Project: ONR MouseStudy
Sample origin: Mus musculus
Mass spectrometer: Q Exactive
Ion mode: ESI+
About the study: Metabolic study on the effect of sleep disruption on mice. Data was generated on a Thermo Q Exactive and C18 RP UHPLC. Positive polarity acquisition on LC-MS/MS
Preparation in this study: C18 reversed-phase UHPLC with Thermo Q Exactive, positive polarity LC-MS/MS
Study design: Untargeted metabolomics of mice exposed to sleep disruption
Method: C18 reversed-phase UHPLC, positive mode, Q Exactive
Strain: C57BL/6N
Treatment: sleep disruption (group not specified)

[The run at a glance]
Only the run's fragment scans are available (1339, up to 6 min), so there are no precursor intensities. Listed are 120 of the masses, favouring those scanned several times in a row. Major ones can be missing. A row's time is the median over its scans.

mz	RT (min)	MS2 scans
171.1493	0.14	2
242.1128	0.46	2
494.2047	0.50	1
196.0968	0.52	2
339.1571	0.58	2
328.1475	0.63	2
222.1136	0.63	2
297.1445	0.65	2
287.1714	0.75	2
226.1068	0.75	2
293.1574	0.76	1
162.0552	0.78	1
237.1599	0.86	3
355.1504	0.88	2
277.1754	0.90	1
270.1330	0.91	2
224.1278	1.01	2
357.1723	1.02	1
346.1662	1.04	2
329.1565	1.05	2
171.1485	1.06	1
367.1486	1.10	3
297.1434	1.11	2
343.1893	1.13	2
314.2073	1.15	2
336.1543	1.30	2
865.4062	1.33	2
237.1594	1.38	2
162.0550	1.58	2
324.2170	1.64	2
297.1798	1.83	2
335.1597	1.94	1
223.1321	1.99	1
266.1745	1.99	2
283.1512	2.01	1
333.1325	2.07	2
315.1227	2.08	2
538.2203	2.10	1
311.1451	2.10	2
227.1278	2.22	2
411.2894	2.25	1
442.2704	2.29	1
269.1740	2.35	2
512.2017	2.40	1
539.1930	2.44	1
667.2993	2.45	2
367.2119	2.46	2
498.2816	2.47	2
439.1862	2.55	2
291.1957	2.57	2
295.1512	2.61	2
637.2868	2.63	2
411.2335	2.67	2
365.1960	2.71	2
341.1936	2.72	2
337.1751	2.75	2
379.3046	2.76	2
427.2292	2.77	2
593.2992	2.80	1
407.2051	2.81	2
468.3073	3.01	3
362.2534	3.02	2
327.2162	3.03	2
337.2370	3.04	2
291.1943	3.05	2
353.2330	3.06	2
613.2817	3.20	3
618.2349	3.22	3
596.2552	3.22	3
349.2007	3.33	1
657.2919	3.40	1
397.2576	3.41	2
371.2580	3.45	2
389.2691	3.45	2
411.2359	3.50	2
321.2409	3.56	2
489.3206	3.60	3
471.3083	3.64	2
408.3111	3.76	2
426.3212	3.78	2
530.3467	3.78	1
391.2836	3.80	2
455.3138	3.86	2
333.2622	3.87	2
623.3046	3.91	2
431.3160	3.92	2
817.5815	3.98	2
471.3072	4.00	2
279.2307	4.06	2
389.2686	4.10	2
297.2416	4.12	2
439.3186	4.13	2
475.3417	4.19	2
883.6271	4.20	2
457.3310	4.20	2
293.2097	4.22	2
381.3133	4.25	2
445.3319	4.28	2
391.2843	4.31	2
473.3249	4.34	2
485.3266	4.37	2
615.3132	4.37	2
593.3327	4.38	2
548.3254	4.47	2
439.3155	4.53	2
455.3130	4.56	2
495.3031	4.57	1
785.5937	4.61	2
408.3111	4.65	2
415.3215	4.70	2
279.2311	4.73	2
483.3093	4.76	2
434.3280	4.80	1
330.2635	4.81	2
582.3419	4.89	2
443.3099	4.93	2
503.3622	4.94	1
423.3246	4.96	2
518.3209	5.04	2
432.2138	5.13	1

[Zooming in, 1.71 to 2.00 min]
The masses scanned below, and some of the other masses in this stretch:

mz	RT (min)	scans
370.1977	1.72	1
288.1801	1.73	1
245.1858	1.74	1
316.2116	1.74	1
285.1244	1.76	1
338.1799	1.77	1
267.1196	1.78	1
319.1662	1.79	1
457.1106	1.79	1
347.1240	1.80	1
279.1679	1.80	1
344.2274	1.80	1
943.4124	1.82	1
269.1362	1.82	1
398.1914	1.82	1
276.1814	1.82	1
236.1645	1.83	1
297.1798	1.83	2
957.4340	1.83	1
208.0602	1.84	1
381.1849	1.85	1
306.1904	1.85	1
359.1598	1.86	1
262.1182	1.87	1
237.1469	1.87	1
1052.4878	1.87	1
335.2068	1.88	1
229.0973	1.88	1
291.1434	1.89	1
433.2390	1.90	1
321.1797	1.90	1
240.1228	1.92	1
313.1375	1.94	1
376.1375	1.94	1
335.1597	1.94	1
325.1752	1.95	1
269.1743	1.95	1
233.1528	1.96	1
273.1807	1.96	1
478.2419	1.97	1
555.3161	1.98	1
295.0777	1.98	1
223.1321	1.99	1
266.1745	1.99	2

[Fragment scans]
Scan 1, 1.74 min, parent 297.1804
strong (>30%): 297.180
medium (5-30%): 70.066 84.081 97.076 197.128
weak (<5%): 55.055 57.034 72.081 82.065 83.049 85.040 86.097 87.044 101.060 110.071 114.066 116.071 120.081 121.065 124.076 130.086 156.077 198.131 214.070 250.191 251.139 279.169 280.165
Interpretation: Ion formula probably C15H25N2O4+. This scan alone may not settle the call. Confidence 0.79.
Peak formulas, by exact mass:
55.055 = C4H7+
57.034 = C3H5O+
70.066 = C4H8N+
72.081 = C4H10N+
82.065 = C5H8N+
83.049 = C5H7O+
84.081 = C5H10N+
85.040 = C3H5N2O+
86.097 = C5H12N+
87.044 = C4H7O2+
97.076 = C5H9N2+
101.060 = C5H9O2+
116.071 = C5H10NO2+
120.081 = C8H10N+
121.065 = C8H9O+
124.076 = C7H10NO+
130.086 = C6H12NO2+
197.128 = C10H17N2O2+
251.139 = C13H19N2O3+
279.169 = C15H23N2O3+
297.180 = precursor

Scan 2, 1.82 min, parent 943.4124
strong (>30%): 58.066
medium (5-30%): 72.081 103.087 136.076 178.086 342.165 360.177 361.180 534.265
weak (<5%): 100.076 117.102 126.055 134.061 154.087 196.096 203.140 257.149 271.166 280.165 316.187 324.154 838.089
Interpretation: Small ions: 103.087 C4H11N2O+, 72.081 C4H10N+, 58.066 C3H8N+. No confident formula. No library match.

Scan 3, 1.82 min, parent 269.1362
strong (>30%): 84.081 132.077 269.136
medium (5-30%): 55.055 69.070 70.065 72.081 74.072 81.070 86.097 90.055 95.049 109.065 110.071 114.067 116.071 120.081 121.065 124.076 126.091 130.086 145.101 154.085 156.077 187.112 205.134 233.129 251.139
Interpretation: Small ions: 120.081 C8H10N+, 116.071 C5H10NO2+, 90.055 C3H8NO2+, 86.097 C5H12N+, 84.081 C5H10N+, 81.070 C6H9+, 74.072 C2H8N3+, 72.081 C4H10N+, 70.065 C4H8N+, 69.070 C5H9+, 55.055 C4H7+. Often a marker: 120.081 (phenylalanine immonium), 86.097 (leucine or isoleucine immonium), 84.081 (lysine or pipecolate immonium); isomers are possible. No confident formula. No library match.

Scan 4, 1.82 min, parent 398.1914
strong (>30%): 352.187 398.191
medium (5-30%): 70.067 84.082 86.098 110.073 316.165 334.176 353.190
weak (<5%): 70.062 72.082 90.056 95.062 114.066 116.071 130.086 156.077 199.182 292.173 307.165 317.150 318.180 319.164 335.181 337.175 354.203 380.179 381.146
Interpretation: Ion formula probably C18H28N3O7+. Confidence 0.64.
Peak formulas, by exact mass:
114.066 = C4H8N3O+
116.071 = C5H10NO2+
130.086 = C6H12NO2+
156.077 = C6H10N3O2+
316.165 = C17H22N3O3+
317.150 = C17H21N2O4+
319.164 = C17H23N2O4+
334.176 = C17H24N3O4+
337.175 = C17H25N2O5+
352.187 = C17H26N3O5+
398.191 = precursor

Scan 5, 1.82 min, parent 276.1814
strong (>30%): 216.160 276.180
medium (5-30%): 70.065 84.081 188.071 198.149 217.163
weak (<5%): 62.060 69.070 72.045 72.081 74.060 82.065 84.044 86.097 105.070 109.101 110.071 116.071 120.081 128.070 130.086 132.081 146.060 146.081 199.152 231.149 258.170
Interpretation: C13H26NO5+; most likely C13H25NO5 as [M+H]+. No structure assigned. Confidence 0.86.
Peak formulas, by exact mass:
70.065 = C4H8N+
84.081 = C5H10N+
116.071 = C5H10NO2+
132.081 = C9H10N+
146.081 = C6H12NO3+
198.149 = C11H20NO2+
216.160 = C11H22NO3+
276.180 = precursor

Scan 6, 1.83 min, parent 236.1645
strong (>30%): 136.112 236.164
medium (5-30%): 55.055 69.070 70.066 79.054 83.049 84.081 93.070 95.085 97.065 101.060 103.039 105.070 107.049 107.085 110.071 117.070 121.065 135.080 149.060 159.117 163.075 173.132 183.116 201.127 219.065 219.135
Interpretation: Ion formula C14H22NO2+; adduct and structure open. Confidence 0.99.
Peak formulas, by exact mass:
55.055 = C4H7+
69.070 = C5H9+
79.054 = C6H7+
83.049 = C5H7O+
93.070 = C7H9+
95.085 = C7H11+
97.065 = C6H9O+
101.060 = C5H9O2+
105.070 = C8H9+
107.049 = C7H7O+
107.085 = C8H11+
117.070 = C9H9+
121.065 = C8H9O+
135.080 = C9H11O+
149.060 = C9H9O2+
159.117 = C12H15+
163.075 = C10H11O2+
173.132 = C13H17+
183.116 = C14H15+
201.127 = C14H17O+
236.164 = precursor

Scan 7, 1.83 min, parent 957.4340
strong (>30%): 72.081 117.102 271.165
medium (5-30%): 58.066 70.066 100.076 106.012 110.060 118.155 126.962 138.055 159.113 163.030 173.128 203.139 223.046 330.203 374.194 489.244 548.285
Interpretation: Small ions: 117.102 C5H13N2O+, 72.081 C4H10N+, 70.066 C4H8N+, 58.066 C3H8N+. No confident formula. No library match.

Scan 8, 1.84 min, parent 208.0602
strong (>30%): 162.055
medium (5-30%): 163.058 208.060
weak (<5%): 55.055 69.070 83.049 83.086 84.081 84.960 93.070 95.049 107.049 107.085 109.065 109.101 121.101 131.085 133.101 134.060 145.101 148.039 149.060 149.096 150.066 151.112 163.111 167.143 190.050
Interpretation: C10H10NO4+; most likely C10H9NO4 as [M+H]+. No structure assigned. Confidence 0.89.
Peak formulas, by exact mass:
162.055 = C9H8NO2+
208.060 = precursor

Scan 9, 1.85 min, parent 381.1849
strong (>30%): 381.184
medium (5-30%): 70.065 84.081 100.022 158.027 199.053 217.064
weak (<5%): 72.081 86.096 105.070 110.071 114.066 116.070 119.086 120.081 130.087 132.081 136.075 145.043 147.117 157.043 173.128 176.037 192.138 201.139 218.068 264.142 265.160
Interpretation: Small ions: 147.117 C11H15+, 132.081 C9H10N+, 120.081 C8H10N+, 119.086 C9H11+, 116.070 C5H10NO2+, 105.070 C8H9+, 86.096 C5H12N+, 84.081 C5H10N+, 72.081 C4H10N+, 70.065 C4H8N+. Often a marker: 86.096 (leucine or isoleucine immonium), 84.081 (lysine or pipecolate immonium), 70.065 (proline immonium); isomers are possible. Formula candidates: C19H29N2O4S+ 0.28. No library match.

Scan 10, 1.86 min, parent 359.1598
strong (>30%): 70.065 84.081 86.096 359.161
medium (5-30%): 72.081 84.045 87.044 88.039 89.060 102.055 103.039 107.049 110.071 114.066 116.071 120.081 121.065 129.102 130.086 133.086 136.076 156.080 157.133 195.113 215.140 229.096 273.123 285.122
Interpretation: Mass differences fit C8H13NO5 to 156.080. Small ions: 120.081 C8H10N+, 116.071 C5H10NO2+, 103.039 C4H7O3+, 102.055 C4H8NO2+, 89.060 C4H9O2+, 88.039 C3H6NO2+, 87.044 C4H7O2+, 86.096 C5H12N+, 84.081 C5H10N+, 84.045 C4H6NO+, 72.081 C4H10N+, 70.065 C4H8N+. Often a marker: 89.060 (polyethylene glycol unit), 86.096 (leucine or isoleucine immonium), 84.081 (lysine or pipecolate immonium); isomers are possible. Formula candidates: C19H23N2O5+ 0.49. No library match.

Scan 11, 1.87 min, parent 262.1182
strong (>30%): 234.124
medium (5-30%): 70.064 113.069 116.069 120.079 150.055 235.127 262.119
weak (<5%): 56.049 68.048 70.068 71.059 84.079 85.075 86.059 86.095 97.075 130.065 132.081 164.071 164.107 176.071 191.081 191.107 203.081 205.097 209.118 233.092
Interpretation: Mass differences fit CO to 234.124. Small ions: 70.064 C4H8N+. Formula candidates: C13H16N3O3+ 0.10. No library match.

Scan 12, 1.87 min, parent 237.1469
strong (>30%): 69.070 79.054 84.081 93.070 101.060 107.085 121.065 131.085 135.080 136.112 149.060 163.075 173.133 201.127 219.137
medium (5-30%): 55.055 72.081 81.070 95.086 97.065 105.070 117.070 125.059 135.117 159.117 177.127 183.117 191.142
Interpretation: Mass differences fit H2O to 219.137, CH2O2 to 191.142, 3 H2O to 183.117. Small ions: 173.133 C13H17+, 159.117 C12H15+, 135.117 C10H15+, 131.085 C10H11+, 117.070 C9H9+, 107.085 C8H11+, 105.070 C8H9+, 95.086 C7H11+, 93.070 C7H9+, 84.081 C5H10N+, 81.070 C6H9+, 79.054 C6H7+, 72.081 C4H10N+, 69.070 C5H9+, 55.055 C4H7+. Often a marker: 84.081 (lysine or pipecolate immonium); isomers are possible. No confident formula. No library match.

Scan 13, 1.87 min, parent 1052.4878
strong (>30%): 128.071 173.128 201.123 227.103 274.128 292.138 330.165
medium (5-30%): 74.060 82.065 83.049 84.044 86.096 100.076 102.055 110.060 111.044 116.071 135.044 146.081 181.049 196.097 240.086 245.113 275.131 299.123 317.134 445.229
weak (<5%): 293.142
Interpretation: Small ions: 146.081 C6H12NO3+, 116.071 C5H10NO2+, 102.055 C4H8NO2+, 86.096 C5H12N+, 84.044 C4H6NO+, 82.065 C5H8N+, 74.060 C3H8NO+. No confident formula. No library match.

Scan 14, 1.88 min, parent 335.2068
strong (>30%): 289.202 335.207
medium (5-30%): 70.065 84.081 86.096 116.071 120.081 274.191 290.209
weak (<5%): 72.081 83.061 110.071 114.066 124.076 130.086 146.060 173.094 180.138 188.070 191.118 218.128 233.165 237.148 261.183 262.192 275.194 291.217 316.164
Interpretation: Ion formula probably C17H27N4O3+. This scan alone may not settle the call. Confidence 0.80.
Peak formulas, by exact mass:
70.065 = C4H8N+
84.081 = C5H10N+
86.096 = C5H12N+
116.071 = C5H10NO2+
120.081 = C8H10N+
262.192 = C15H24N3O+
274.191 = C16H24N3O+
289.202 = C16H25N4O+
290.209 = C16H26N4O+•
291.217 = C16H27N4O+
335.207 = precursor

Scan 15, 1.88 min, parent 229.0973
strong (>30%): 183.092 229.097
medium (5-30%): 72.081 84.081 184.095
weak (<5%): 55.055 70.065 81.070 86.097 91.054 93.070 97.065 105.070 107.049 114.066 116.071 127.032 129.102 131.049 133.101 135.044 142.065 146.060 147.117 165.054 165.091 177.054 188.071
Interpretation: Ion formula probably C13H13N2O2+. Confidence 0.76.
Candidates for C13H12N2O2 [M+H]+, with the chance of each:
CC1=NC(C(=O)O)Cc2c1[nH]c1ccccc21 (32%)
none of these (68%)
Peak formulas, by exact mass:
70.065 = C4H8N+
183.092 = C12H11N2+
188.071 = C11H10NO2+
229.097 = precursor

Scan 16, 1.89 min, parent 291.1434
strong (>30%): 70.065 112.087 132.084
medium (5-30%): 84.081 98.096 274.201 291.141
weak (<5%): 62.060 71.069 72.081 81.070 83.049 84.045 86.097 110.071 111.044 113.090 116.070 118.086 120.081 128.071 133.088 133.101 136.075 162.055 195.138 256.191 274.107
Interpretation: Small ions: 98.096 C6H12N+, 84.081 C5H10N+, 70.065 C4H8N+. Often a marker: 84.081 (lysine or pipecolate immonium), 70.065 (proline immonium); isomers are possible. No confident formula. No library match.

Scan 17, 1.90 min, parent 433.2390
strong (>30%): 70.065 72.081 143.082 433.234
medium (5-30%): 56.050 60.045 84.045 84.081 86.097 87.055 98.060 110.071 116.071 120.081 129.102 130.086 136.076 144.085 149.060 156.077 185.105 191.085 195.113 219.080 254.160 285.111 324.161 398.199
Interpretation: Small ions: 120.081 C8H10N+, 116.071 C5H10NO2+, 87.055 C3H7N2O+, 86.097 C5H12N+, 84.081 C5H10N+, 84.045 C4H6NO+, 72.081 C4H10N+, 70.065 C4H8N+, 60.045 C2H6NO+, 56.050 C3H6N+. Often a marker: 86.097 (leucine or isoleucine immonium), 84.081 (lysine or pipecolate immonium), 70.065 (proline immonium); isomers are possible. Formula candidates: C17H33N6O7+ 0.15. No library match.

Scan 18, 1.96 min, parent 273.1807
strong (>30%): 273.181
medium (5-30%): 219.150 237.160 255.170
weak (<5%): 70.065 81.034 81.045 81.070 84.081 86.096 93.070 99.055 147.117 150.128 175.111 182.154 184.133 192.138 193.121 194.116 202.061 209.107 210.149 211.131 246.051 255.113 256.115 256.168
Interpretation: C13H25N2O4+; most likely C13H24N2O4 as [M+H]+. No structure assigned. Confidence 0.86.
Peak formulas, by exact mass:
70.065 = C4H8N+
81.034 = C5H5O+
81.045 = C4H5N2+
81.070 = C6H9+
84.081 = C5H10N+
86.096 = C5H12N+
93.070 = C7H9+
99.055 = C4H7N2O+
147.117 = C11H15+
150.128 = C10H16N+
175.111 = C12H15O+
182.154 = C11H20NO+
184.133 = C10H18NO2+
192.138 = C12H18NO+
193.121 = C12H17O2+
210.149 = C12H20NO2+
219.150 = C13H19N2O+
237.160 = C13H21N2O2+
255.170 = C13H23N2O3+
273.181 = precursor

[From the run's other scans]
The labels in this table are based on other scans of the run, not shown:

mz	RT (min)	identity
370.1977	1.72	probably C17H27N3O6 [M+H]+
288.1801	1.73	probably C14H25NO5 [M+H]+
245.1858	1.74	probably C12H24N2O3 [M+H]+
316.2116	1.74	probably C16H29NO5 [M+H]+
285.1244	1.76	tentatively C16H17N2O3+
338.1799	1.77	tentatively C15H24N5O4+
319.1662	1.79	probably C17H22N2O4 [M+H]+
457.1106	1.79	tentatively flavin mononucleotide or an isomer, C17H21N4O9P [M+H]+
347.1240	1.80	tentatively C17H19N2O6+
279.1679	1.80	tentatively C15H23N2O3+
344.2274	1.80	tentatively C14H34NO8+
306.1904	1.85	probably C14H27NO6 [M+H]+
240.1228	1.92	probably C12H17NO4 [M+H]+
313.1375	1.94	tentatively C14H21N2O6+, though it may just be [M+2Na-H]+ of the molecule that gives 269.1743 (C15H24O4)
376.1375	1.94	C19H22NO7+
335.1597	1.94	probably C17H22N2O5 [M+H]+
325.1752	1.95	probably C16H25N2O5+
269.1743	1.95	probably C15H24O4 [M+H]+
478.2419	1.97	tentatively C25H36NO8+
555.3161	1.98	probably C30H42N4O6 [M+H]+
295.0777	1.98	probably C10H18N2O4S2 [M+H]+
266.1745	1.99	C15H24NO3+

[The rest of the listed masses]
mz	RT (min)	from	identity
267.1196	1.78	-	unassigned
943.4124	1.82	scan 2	unassigned
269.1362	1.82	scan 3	unassigned
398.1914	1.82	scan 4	tentatively C18H28N3O7+
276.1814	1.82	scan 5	probably C13H25NO5 [M+H]+
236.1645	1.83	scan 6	C14H22NO2+
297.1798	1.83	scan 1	tentatively C15H25N2O4+
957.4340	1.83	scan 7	unassigned
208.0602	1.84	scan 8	probably C10H9NO4 [M+H]+
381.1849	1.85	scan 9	unassigned
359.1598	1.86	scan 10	unassigned
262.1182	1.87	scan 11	unassigned
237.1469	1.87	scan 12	unassigned
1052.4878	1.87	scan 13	unassigned
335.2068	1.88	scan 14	tentatively C17H27N4O3+
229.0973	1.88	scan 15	tentatively C13H13N2O2+
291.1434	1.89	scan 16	unassigned
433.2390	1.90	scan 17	unassigned
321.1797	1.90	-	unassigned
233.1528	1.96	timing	probably [M+H-2H2O]+ of the molecule that gives 269.1743 (C15H24O4)
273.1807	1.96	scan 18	probably C13H24N2O4 [M+H]+
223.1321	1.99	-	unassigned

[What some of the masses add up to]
- At 1.95 min, 2 masses probably come from one molecule, C15H24O4: 269.1743 [M+H]+ and 233.1528 [M+H-2H2O]+.